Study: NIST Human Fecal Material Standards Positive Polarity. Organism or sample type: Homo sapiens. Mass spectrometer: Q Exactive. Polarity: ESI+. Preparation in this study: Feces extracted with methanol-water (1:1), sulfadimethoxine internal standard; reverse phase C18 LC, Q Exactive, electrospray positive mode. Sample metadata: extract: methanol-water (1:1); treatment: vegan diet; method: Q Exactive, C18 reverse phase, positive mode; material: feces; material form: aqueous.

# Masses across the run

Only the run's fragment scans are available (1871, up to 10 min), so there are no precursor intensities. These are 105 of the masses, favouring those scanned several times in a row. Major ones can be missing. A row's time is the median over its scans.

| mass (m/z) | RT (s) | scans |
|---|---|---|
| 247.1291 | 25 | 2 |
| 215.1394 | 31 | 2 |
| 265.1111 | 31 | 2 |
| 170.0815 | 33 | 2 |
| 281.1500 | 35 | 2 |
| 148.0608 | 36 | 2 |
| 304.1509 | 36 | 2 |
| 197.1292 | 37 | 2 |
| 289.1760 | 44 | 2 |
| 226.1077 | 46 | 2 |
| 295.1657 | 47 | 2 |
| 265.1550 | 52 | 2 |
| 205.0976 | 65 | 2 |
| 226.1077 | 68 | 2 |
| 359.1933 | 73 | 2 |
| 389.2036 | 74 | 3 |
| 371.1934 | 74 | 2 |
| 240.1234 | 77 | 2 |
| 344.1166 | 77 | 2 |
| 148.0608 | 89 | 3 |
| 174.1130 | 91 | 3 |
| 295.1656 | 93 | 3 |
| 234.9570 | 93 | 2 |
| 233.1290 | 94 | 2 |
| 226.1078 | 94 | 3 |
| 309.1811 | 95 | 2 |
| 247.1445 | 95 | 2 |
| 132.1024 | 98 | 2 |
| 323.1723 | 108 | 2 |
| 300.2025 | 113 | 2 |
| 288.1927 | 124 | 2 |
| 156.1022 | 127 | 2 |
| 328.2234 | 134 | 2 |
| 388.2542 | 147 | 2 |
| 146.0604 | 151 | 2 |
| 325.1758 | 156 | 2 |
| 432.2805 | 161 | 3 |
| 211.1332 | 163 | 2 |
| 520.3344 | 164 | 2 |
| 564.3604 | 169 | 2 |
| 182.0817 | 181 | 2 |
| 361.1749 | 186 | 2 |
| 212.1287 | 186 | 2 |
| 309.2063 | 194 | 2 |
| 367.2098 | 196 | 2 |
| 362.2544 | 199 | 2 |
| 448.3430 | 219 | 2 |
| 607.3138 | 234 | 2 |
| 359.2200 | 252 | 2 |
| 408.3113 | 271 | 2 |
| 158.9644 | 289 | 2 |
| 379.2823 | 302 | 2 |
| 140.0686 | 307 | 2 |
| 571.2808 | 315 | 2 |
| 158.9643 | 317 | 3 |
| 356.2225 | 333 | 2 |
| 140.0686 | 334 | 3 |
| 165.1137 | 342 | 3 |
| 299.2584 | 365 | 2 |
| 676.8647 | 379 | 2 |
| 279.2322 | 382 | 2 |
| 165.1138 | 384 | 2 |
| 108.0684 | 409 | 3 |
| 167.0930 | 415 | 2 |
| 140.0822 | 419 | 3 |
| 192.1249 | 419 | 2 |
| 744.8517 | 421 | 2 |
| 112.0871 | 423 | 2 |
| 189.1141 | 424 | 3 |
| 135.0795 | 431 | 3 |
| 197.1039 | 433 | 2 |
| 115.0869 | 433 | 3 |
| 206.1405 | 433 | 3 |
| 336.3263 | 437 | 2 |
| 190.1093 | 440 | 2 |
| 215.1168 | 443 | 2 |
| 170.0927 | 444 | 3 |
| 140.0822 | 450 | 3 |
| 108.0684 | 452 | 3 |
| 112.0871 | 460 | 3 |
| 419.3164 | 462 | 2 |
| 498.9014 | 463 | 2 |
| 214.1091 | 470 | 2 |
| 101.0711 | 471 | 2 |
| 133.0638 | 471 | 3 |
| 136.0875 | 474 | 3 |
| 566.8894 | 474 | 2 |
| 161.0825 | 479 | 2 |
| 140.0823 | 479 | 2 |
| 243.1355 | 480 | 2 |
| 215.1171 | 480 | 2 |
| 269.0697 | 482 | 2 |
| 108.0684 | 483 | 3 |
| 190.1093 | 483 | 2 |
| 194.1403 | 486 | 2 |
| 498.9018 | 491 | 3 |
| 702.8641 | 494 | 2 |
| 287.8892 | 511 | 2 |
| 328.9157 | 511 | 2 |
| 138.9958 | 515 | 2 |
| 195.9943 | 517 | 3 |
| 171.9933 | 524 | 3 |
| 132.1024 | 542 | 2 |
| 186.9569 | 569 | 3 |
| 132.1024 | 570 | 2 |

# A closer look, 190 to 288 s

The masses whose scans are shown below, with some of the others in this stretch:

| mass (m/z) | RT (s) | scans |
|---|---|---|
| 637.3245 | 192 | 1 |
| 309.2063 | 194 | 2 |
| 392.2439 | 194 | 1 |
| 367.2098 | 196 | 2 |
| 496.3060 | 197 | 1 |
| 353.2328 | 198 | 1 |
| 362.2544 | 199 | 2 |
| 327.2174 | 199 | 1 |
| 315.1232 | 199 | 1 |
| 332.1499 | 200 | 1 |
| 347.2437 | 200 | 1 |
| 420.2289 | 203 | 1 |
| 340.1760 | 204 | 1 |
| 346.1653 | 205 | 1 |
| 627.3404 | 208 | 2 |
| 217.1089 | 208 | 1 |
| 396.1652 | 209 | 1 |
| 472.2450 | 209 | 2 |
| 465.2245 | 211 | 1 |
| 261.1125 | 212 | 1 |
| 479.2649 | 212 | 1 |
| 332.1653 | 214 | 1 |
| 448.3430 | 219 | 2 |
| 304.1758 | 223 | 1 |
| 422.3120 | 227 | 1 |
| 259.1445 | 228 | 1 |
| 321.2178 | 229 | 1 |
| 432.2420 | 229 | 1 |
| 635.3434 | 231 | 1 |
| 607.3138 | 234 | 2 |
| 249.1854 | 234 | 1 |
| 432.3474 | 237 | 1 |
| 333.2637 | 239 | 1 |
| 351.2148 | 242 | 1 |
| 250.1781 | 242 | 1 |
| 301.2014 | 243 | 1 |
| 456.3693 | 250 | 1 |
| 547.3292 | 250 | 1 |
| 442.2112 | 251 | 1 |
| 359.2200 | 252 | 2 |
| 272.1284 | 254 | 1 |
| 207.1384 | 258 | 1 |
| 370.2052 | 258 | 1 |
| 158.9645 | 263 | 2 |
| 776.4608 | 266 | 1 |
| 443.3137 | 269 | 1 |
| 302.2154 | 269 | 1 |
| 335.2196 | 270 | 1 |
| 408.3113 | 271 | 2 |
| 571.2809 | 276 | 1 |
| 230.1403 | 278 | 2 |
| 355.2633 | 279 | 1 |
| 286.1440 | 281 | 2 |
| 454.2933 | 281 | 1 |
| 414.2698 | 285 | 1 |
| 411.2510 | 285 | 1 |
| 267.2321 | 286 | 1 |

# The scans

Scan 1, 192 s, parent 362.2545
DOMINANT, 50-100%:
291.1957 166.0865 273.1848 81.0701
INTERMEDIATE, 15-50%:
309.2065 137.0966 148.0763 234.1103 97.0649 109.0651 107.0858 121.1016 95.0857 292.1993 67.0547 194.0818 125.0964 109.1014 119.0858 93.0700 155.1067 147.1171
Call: The ion is C18H36NO6+. Confidence 0.99.
Peaks: 67.0547 C5H7+; 81.0701 C6H9+; 93.0700 C7H9+; 95.0857 C7H11+; 97.0649 C6H9O+; 107.0858 C8H11+; 109.0651 C7H9O+; 109.1014 C8H13+; 119.0858 C9H11+; 121.1016 C9H13+; 125.0964 C8H13O+; 137.0966 C9H13O+; 147.1171 C11H15+; 155.1067 C9H15O2+; 166.0865 C9H12NO2+; 194.0818 C10H12NO3+; 273.1848 C18H25O2+; 291.1957 C18H27O3+; 309.2065 C18H29O4+

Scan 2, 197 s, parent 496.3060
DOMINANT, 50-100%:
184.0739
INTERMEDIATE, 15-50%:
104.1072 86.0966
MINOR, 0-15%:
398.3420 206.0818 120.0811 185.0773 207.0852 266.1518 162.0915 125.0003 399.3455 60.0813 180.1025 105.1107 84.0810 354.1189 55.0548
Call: [M+H]+ of PC 15:0, C23H46NO8P. Confidence 0.90.
Peaks: 86.0966 C5H12N+; 104.1072 C5H14NO+; 120.0811 C8H10N+; 162.0915 C10H12NO+; 184.0739 C5H15NO4P+; 206.0818 C11H12NO3+; 266.1518 C11H25NO4P+

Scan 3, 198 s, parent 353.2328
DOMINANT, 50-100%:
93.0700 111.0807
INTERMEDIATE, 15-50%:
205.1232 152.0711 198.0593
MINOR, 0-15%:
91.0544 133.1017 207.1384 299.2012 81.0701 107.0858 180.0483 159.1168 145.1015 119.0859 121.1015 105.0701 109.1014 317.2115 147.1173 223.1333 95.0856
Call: The ion is C20H33O5+. Confidence 1.00.
Peaks: 81.0701 C6H9+; 91.0544 C7H7+; 93.0700 C7H9+; 95.0856 C7H11+; 105.0701 C8H9+; 107.0858 C8H11+; 109.1014 C8H13+; 111.0807 C7H11O+; 119.0859 C9H11+; 121.1015 C9H13+; 133.1017 C10H13+; 145.1015 C11H13+; 147.1173 C11H15+; 159.1168 C12H15+; 205.1232 C13H17O2+; 207.1384 C13H19O2+; 223.1333 C13H19O3+; 299.2012 C20H27O2+; 317.2115 C20H29O3+

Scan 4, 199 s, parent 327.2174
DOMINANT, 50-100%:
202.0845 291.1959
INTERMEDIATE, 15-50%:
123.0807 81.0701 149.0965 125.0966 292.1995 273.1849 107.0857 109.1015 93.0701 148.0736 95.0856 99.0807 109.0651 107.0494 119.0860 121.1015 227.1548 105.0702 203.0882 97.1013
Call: Likely formula C18H30O5 ([M+H]+, ion C18H31O5+). Confidence 0.76.
Peaks: 81.0701 C6H9+; 93.0701 C7H9+; 95.0856 C7H11+; 97.1013 C7H13+; 99.0807 C6H11O+; 105.0702 C8H9+; 107.0494 C7H7O+; 107.0857 C8H11+; 109.0651 C7H9O+; 109.1015 C8H13+; 119.0860 C9H11+; 121.1015 C9H13+; 123.0807 C8H11O+; 125.0966 C8H13O+; 149.0965 C10H13O+; 273.1849 C18H25O2+; 291.1959 C18H27O3+

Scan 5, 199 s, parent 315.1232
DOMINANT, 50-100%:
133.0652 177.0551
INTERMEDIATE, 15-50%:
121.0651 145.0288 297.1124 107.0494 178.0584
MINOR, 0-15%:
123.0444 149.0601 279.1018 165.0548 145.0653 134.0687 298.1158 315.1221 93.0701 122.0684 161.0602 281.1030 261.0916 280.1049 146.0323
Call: The ion is C18H19O5+. Confidence 1.00.
Peaks: 93.0701 C7H9+; 107.0494 C7H7O+; 121.0651 C8H9O+; 123.0444 C7H7O2+; 133.0652 C9H9O+; 145.0288 C9H5O2+; 145.0653 C10H9O+; 149.0601 C9H9O2+; 165.0548 C9H9O3+; 177.0551 C10H9O3+; 279.1018 C18H15O3+; 297.1124 C18H17O4+; 315.1221 C18H19O5+ precursor

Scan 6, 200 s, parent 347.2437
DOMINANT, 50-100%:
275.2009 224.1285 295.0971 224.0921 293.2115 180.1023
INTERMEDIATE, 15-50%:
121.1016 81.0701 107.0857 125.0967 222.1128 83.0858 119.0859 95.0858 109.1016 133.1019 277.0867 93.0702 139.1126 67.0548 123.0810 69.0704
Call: Likely formula C18H34O6 ([M+H]+, ion C18H35O6+). Confidence 0.92.
Peaks: 67.0548 C5H7+; 69.0704 C5H9+; 81.0701 C6H9+; 83.0858 C6H11+; 93.0702 C7H9+; 95.0858 C7H11+; 107.0857 C8H11+; 109.1016 C8H13+; 119.0859 C9H11+; 121.1016 C9H13+; 123.0810 C8H11O+; 125.0967 C8H13O+; 133.1019 C10H13+; 139.1126 C9H15O+; 275.2009 C18H27O2+; 293.2115 C18H29O3+

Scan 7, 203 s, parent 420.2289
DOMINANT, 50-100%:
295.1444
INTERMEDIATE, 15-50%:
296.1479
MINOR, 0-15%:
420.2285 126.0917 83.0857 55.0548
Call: Likely formula C25H29N3O3 ([M+H]+, ion C25H30N3O3+). Confidence 0.70.
Peaks: 55.0548 C4H7+; 83.0857 C6H11+; 126.0917 C7H12NO+; 295.1444 C18H19N2O2+; 420.2285 C25H30N3O3+ precursor

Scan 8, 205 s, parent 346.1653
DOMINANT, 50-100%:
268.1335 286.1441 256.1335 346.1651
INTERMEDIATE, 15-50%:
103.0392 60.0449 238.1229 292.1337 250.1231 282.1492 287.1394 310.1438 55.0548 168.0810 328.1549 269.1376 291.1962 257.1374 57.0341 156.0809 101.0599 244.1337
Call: Likely formula C19H23NO5 ([M+H]+, ion C19H24NO5+). Confidence 0.90.
Peaks: 55.0548 C4H7+; 57.0341 C3H5O+; 60.0449 C2H6NO+; 101.0599 C5H9O2+; 103.0392 C4H7O3+; 156.0809 C11H10N+; 168.0810 C12H10N+; 238.1229 C16H16NO+; 244.1337 C15H18NO2+; 250.1231 C17H16NO+; 256.1335 C16H18NO2+; 268.1335 C17H18NO2+; 282.1492 C18H20NO2+; 286.1441 C17H20NO3+; 292.1337 C19H18NO2+; 310.1438 C19H20NO3+; 328.1549 C19H22NO4+; 346.1651 C19H24NO5+ precursor

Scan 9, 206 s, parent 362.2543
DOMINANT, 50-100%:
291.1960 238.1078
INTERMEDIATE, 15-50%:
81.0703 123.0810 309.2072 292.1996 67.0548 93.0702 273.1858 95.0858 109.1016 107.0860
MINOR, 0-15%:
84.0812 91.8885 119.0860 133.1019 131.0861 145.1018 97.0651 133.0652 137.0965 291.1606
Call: Likely formula C18H32O6 ([M+NH4]+, ion C18H36NO6+). Confidence 0.95.
Peaks: 67.0548 C5H7+; 81.0703 C6H9+; 93.0702 C7H9+; 95.0858 C7H11+; 97.0651 C6H9O+; 107.0860 C8H11+; 109.1016 C8H13+; 119.0860 C9H11+; 123.0810 C8H11O+; 131.0861 C10H11+; 133.0652 C9H9O+; 133.1019 C10H13+; 137.0965 C9H13O+; 145.1018 C11H13+; 273.1858 C18H25O2+; 291.1960 C18H27O3+; 309.2072 C18H29O4+

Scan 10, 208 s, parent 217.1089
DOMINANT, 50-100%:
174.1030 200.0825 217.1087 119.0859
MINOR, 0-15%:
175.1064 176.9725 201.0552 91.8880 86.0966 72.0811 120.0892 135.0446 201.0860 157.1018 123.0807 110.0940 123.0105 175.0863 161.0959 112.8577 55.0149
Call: Likely formula C11H12N4O ([M+H]+, ion C11H13N4O+). Confidence 0.94.
Peaks: 119.0859 C9H11+; 123.0807 C8H11O+; 174.1030 C10H12N3+; 200.0825 C11H10N3O+; 217.1087 C11H13N4O+ precursor

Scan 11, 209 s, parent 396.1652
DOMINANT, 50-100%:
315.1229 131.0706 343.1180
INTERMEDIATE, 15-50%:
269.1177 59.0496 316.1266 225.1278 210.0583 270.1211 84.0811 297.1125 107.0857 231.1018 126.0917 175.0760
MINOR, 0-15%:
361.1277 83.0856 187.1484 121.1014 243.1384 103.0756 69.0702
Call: Likely formula C19H22O8 ([M+NH4]+, ion C19H26NO8+). Confidence 0.93.
Peaks: 59.0496 C3H7O+; 69.0702 C5H9+; 83.0856 C6H11+; 103.0756 C5H11O2+; 107.0857 C8H11+; 121.1014 C9H13+; 131.0706 C6H11O3+; 175.0760 C11H11O2+; 187.1484 C14H19+; 225.1278 C16H17O+; 231.1018 C14H15O3+; 243.1384 C16H19O2+; 269.1177 C17H17O3+; 297.1125 C18H17O4+; 315.1229 C18H19O5+; 343.1180 C19H19O6+

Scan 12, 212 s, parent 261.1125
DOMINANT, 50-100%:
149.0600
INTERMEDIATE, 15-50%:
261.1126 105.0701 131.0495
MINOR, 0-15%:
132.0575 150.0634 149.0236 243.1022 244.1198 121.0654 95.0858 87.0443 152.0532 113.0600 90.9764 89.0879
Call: The ion is C15H17O4+. Confidence 1.00.
Peaks: 87.0443 C4H7O2+; 95.0858 C7H11+; 105.0701 C8H9+; 121.0654 C8H9O+; 131.0495 C9H7O+; 132.0575 C9H8O+•; 149.0236 C8H5O3+; 149.0600 C9H9O2+; 243.1022 C15H15O3+; 261.1126 C15H17O4+ precursor

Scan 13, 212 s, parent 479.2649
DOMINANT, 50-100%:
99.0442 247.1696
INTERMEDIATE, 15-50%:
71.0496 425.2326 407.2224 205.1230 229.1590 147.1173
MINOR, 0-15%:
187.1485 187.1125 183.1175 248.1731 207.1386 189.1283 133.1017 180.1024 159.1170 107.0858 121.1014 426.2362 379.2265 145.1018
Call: The ion is C26H39O8+. Confidence 0.99.
Peaks: 71.0496 C4H7O+; 99.0442 C5H7O2+; 107.0858 C8H11+; 121.1014 C9H13+; 133.1017 C10H13+; 145.1018 C11H13+; 147.1173 C11H15+; 159.1170 C12H15+; 183.1175 C14H15+; 187.1125 C13H15O+; 187.1485 C14H19+; 189.1283 C13H17O+; 205.1230 C13H17O2+; 207.1386 C13H19O2+; 229.1590 C16H21O+; 247.1696 C16H23O2+; 379.2265 C25H31O3+; 407.2224 C26H31O4+; 425.2326 C26H33O5+

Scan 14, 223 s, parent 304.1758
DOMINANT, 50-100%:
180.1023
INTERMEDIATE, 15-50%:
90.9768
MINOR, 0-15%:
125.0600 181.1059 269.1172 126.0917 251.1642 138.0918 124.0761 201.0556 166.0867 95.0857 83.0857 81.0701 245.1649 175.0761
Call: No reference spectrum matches. Formula: undetermined. Small ions: 138.0918 C8H12NO+, 126.0917 C7H12NO+, 125.0600 C7H9O2+, 124.0761 C7H10NO+.

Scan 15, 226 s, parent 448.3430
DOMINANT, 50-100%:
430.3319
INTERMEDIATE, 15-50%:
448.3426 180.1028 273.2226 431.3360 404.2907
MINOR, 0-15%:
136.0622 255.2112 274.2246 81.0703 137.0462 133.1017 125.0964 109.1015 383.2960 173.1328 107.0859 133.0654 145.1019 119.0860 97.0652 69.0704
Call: The ion is C27H46NO4+. Confidence 0.97.
Peaks: 69.0704 C5H9+; 81.0703 C6H9+; 97.0652 C6H9O+; 107.0859 C8H11+; 109.1015 C8H13+; 119.0860 C9H11+; 125.0964 C8H13O+; 133.0654 C9H9O+; 133.1017 C10H13+; 145.1019 C11H13+; 173.1328 C13H17+; 180.1028 C10H14NO2+; 255.2112 C19H27+; 273.2226 C19H29O+; 383.2960 C26H39O2+; 430.3319 C27H44NO3+; 448.3426 C27H46NO4+ precursor

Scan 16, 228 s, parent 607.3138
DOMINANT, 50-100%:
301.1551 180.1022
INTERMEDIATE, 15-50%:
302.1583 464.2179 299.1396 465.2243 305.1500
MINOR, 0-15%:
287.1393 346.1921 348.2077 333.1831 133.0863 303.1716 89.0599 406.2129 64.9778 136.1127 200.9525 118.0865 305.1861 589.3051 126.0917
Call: Likely formula C33H42N4O7 ([M+H]+, ion C33H43N4O7+). Confidence 0.92.
Peaks: 118.0865 C5H12NO2+; 126.0917 C7H12NO+; 136.1127 C9H14N+; 180.1022 C10H14NO2+; 287.1393 C16H19N2O3+; 299.1396 C17H19N2O3+; 301.1551 C17H21N2O3+; 303.1716 C17H23N2O3+; 305.1500 C16H21N2O4+; 305.1861 C17H25N2O3+; 346.1921 C22H24N3O+; 348.2077 C22H26N3O+; 406.2129 C24H28N3O3+; 464.2179 C26H30N3O5+; 589.3051 C33H41N4O6+

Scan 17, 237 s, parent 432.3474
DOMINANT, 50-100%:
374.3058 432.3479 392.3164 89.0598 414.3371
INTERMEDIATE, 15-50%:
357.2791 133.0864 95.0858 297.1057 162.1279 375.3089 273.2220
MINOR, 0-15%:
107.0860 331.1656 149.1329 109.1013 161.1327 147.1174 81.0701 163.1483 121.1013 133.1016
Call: The ion is C27H46NO3+. Confidence 0.91.
Peaks: 81.0701 C6H9+; 95.0858 C7H11+; 107.0860 C8H11+; 109.1013 C8H13+; 121.1013 C9H13+; 133.1016 C10H13+; 147.1174 C11H15+; 149.1329 C11H17+; 161.1327 C12H17+; 162.1279 C11H16N+; 163.1483 C12H19+; 273.2220 C19H29O+; 357.2791 C24H37O2+; 374.3058 C24H40NO2+; 392.3164 C24H42NO3+; 414.3371 C27H44NO2+; 432.3479 C27H46NO3+ precursor

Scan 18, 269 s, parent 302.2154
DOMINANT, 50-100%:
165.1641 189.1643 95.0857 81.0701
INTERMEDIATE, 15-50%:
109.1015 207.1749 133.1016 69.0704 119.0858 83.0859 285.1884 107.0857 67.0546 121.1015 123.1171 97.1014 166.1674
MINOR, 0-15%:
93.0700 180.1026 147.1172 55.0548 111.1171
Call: Ion formula probably C16H32NO2S+. Confidence 0.81.
Peaks: 55.0548 C4H7+; 67.0546 C5H7+; 69.0704 C5H9+; 81.0701 C6H9+; 83.0859 C6H11+; 93.0700 C7H9+; 95.0857 C7H11+; 97.1014 C7H13+; 107.0857 C8H11+; 109.1015 C8H13+; 111.1171 C8H15+; 119.0858 C9H11+; 121.1015 C9H13+; 123.1171 C9H15+; 133.1016 C10H13+; 147.1172 C11H15+; 165.1641 C12H21+; 189.1643 C14H21+; 207.1749 C14H23O+; 285.1884 C16H29O2S+

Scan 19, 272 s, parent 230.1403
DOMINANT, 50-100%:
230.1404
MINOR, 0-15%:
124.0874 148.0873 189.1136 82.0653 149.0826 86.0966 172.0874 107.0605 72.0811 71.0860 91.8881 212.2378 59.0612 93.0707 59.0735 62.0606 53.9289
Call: The ion is C12H16N5+. Confidence 0.99. Class: Diazines.
Peaks: 59.0612 C2H7N2+; 71.0860 C5H11+; 72.0811 C4H10N+; 82.0653 C5H8N+; 86.0966 C5H12N+; 93.0707 C7H9+; 107.0605 C6H7N2+; 124.0874 C6H10N3+; 148.0873 C8H10N3+; 149.0826 C7H9N4+; 172.0874 C10H10N3+; 189.1136 C10H13N4+; 230.1404 C12H16N5+ precursor

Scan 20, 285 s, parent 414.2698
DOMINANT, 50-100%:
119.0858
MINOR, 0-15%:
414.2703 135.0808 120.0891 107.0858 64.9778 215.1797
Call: Ion formula probably C24H38NaO4+. The selected precursor is its M+1 isotope peak. Confidence 0.75.

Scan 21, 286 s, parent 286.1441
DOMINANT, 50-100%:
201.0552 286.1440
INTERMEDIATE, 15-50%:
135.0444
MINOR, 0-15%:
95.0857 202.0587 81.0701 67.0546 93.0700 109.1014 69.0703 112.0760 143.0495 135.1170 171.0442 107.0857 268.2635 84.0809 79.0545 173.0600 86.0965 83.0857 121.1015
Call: Formula C17H19NO3, ion [M+H]+. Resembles Piperine (O=C(C=CC=Cc1ccc2c(c1)OCO2)N1CCCCC1) but not peak for peak; possibly an isomer.
Peaks: 69.0703 C5H9+; 84.0809 C5H10N+; 86.0965 C5H12N+; 112.0760 C6H10NO+; 135.0444 C8H7O2+; 143.0495 C10H7O+; 171.0442 C11H7O2+; 173.0600 C11H9O2+; 201.0552 C12H9O3+; 286.1440 C17H20NO3+ precursor

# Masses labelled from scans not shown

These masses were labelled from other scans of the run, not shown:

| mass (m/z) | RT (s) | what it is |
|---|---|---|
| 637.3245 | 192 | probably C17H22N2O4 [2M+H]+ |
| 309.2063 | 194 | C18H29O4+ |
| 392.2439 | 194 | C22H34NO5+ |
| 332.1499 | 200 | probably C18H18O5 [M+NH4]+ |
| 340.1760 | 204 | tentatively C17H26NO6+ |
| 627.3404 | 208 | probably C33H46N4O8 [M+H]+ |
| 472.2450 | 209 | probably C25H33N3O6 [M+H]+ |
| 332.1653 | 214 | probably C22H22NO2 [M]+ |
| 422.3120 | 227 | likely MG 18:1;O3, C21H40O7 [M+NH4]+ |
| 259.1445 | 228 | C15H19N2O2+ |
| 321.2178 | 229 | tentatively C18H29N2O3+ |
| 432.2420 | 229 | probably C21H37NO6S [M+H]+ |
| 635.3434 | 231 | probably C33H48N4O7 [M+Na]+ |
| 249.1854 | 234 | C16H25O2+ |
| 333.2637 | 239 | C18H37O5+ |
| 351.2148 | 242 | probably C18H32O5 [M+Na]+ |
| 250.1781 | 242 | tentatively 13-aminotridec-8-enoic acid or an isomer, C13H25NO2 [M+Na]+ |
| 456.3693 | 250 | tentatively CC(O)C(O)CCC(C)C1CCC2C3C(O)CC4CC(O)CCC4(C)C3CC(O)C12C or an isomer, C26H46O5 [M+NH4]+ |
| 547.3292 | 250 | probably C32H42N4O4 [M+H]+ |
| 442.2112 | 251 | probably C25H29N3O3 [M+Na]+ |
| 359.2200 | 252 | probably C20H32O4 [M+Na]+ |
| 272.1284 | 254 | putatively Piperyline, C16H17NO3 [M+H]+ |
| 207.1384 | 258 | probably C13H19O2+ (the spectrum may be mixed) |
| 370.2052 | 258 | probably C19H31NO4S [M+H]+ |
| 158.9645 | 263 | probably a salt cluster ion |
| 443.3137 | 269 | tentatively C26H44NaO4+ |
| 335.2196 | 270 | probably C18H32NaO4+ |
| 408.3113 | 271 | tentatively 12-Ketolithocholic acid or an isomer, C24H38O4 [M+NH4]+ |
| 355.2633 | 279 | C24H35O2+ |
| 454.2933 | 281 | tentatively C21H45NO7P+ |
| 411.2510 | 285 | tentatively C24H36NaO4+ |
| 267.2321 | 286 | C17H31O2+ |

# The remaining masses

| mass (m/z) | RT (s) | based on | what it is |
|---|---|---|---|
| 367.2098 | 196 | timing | probably [M+Na]+ of the molecule that gives 362.2544 (C18H32O6) |
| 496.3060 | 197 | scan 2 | PC 15:0, C23H46NO8P [M+H]+ |
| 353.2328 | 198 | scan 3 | C20H33O5+ |
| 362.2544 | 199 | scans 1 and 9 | probably C18H32O6 [M+NH4]+ |
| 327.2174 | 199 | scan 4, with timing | probably [M+H-H2O]+ of the molecule that gives 362.2544 (C18H32O6) |
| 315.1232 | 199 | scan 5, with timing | probably [M+H]+ of the molecule that gives 332.1499 (C18H18O5) |
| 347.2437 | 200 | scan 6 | probably C18H34O6 [M+H]+ |
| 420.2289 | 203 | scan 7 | probably C25H29N3O3 [M+H]+ |
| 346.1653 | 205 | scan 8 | probably C19H23NO5 [M+H]+ |
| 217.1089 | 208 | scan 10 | probably C11H12N4O [M+H]+ |
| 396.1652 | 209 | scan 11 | probably C19H22O8 [M+NH4]+ |
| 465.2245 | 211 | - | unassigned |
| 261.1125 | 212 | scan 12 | C15H17O4+ |
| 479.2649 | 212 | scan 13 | C26H39O8+ |
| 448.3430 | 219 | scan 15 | C27H46NO4+ |
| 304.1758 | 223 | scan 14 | unassigned |
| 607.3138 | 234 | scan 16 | probably C33H42N4O7 [M+H]+ |
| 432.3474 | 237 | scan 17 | C27H46NO3+ |
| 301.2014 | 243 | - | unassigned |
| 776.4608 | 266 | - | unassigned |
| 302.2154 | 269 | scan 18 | tentatively C16H32NO2S+ |
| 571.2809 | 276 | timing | probably [2M+H]+ of the molecule that gives 286.1440 (tentatively Piperine or an isomer) |
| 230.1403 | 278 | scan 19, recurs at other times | C12H16N5+ (perhaps background, or a peak's tail) |
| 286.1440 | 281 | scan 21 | tentatively Piperine or an isomer, C17H19NO3 [M+H]+ |
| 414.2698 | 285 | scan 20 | perhaps an isotope peak of C24H38NaO4+ |

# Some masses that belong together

- At 199 s, 3 masses probably come from one molecule, C18H32O6: 362.2544 [M+NH4]+, 367.2098 [M+Na]+ and 327.2174 [M+H-H2O]+.
- At 200 s, 2 masses probably come from one molecule, C18H18O5: 332.1499 [M+NH4]+ and 315.1232 [M+H]+.
- At 281 s, 2 masses probably come from one molecule, tentatively Piperine or an isomer (C17H19NO3): 286.1440 [M+H]+ and 571.2809 [2M+H]+.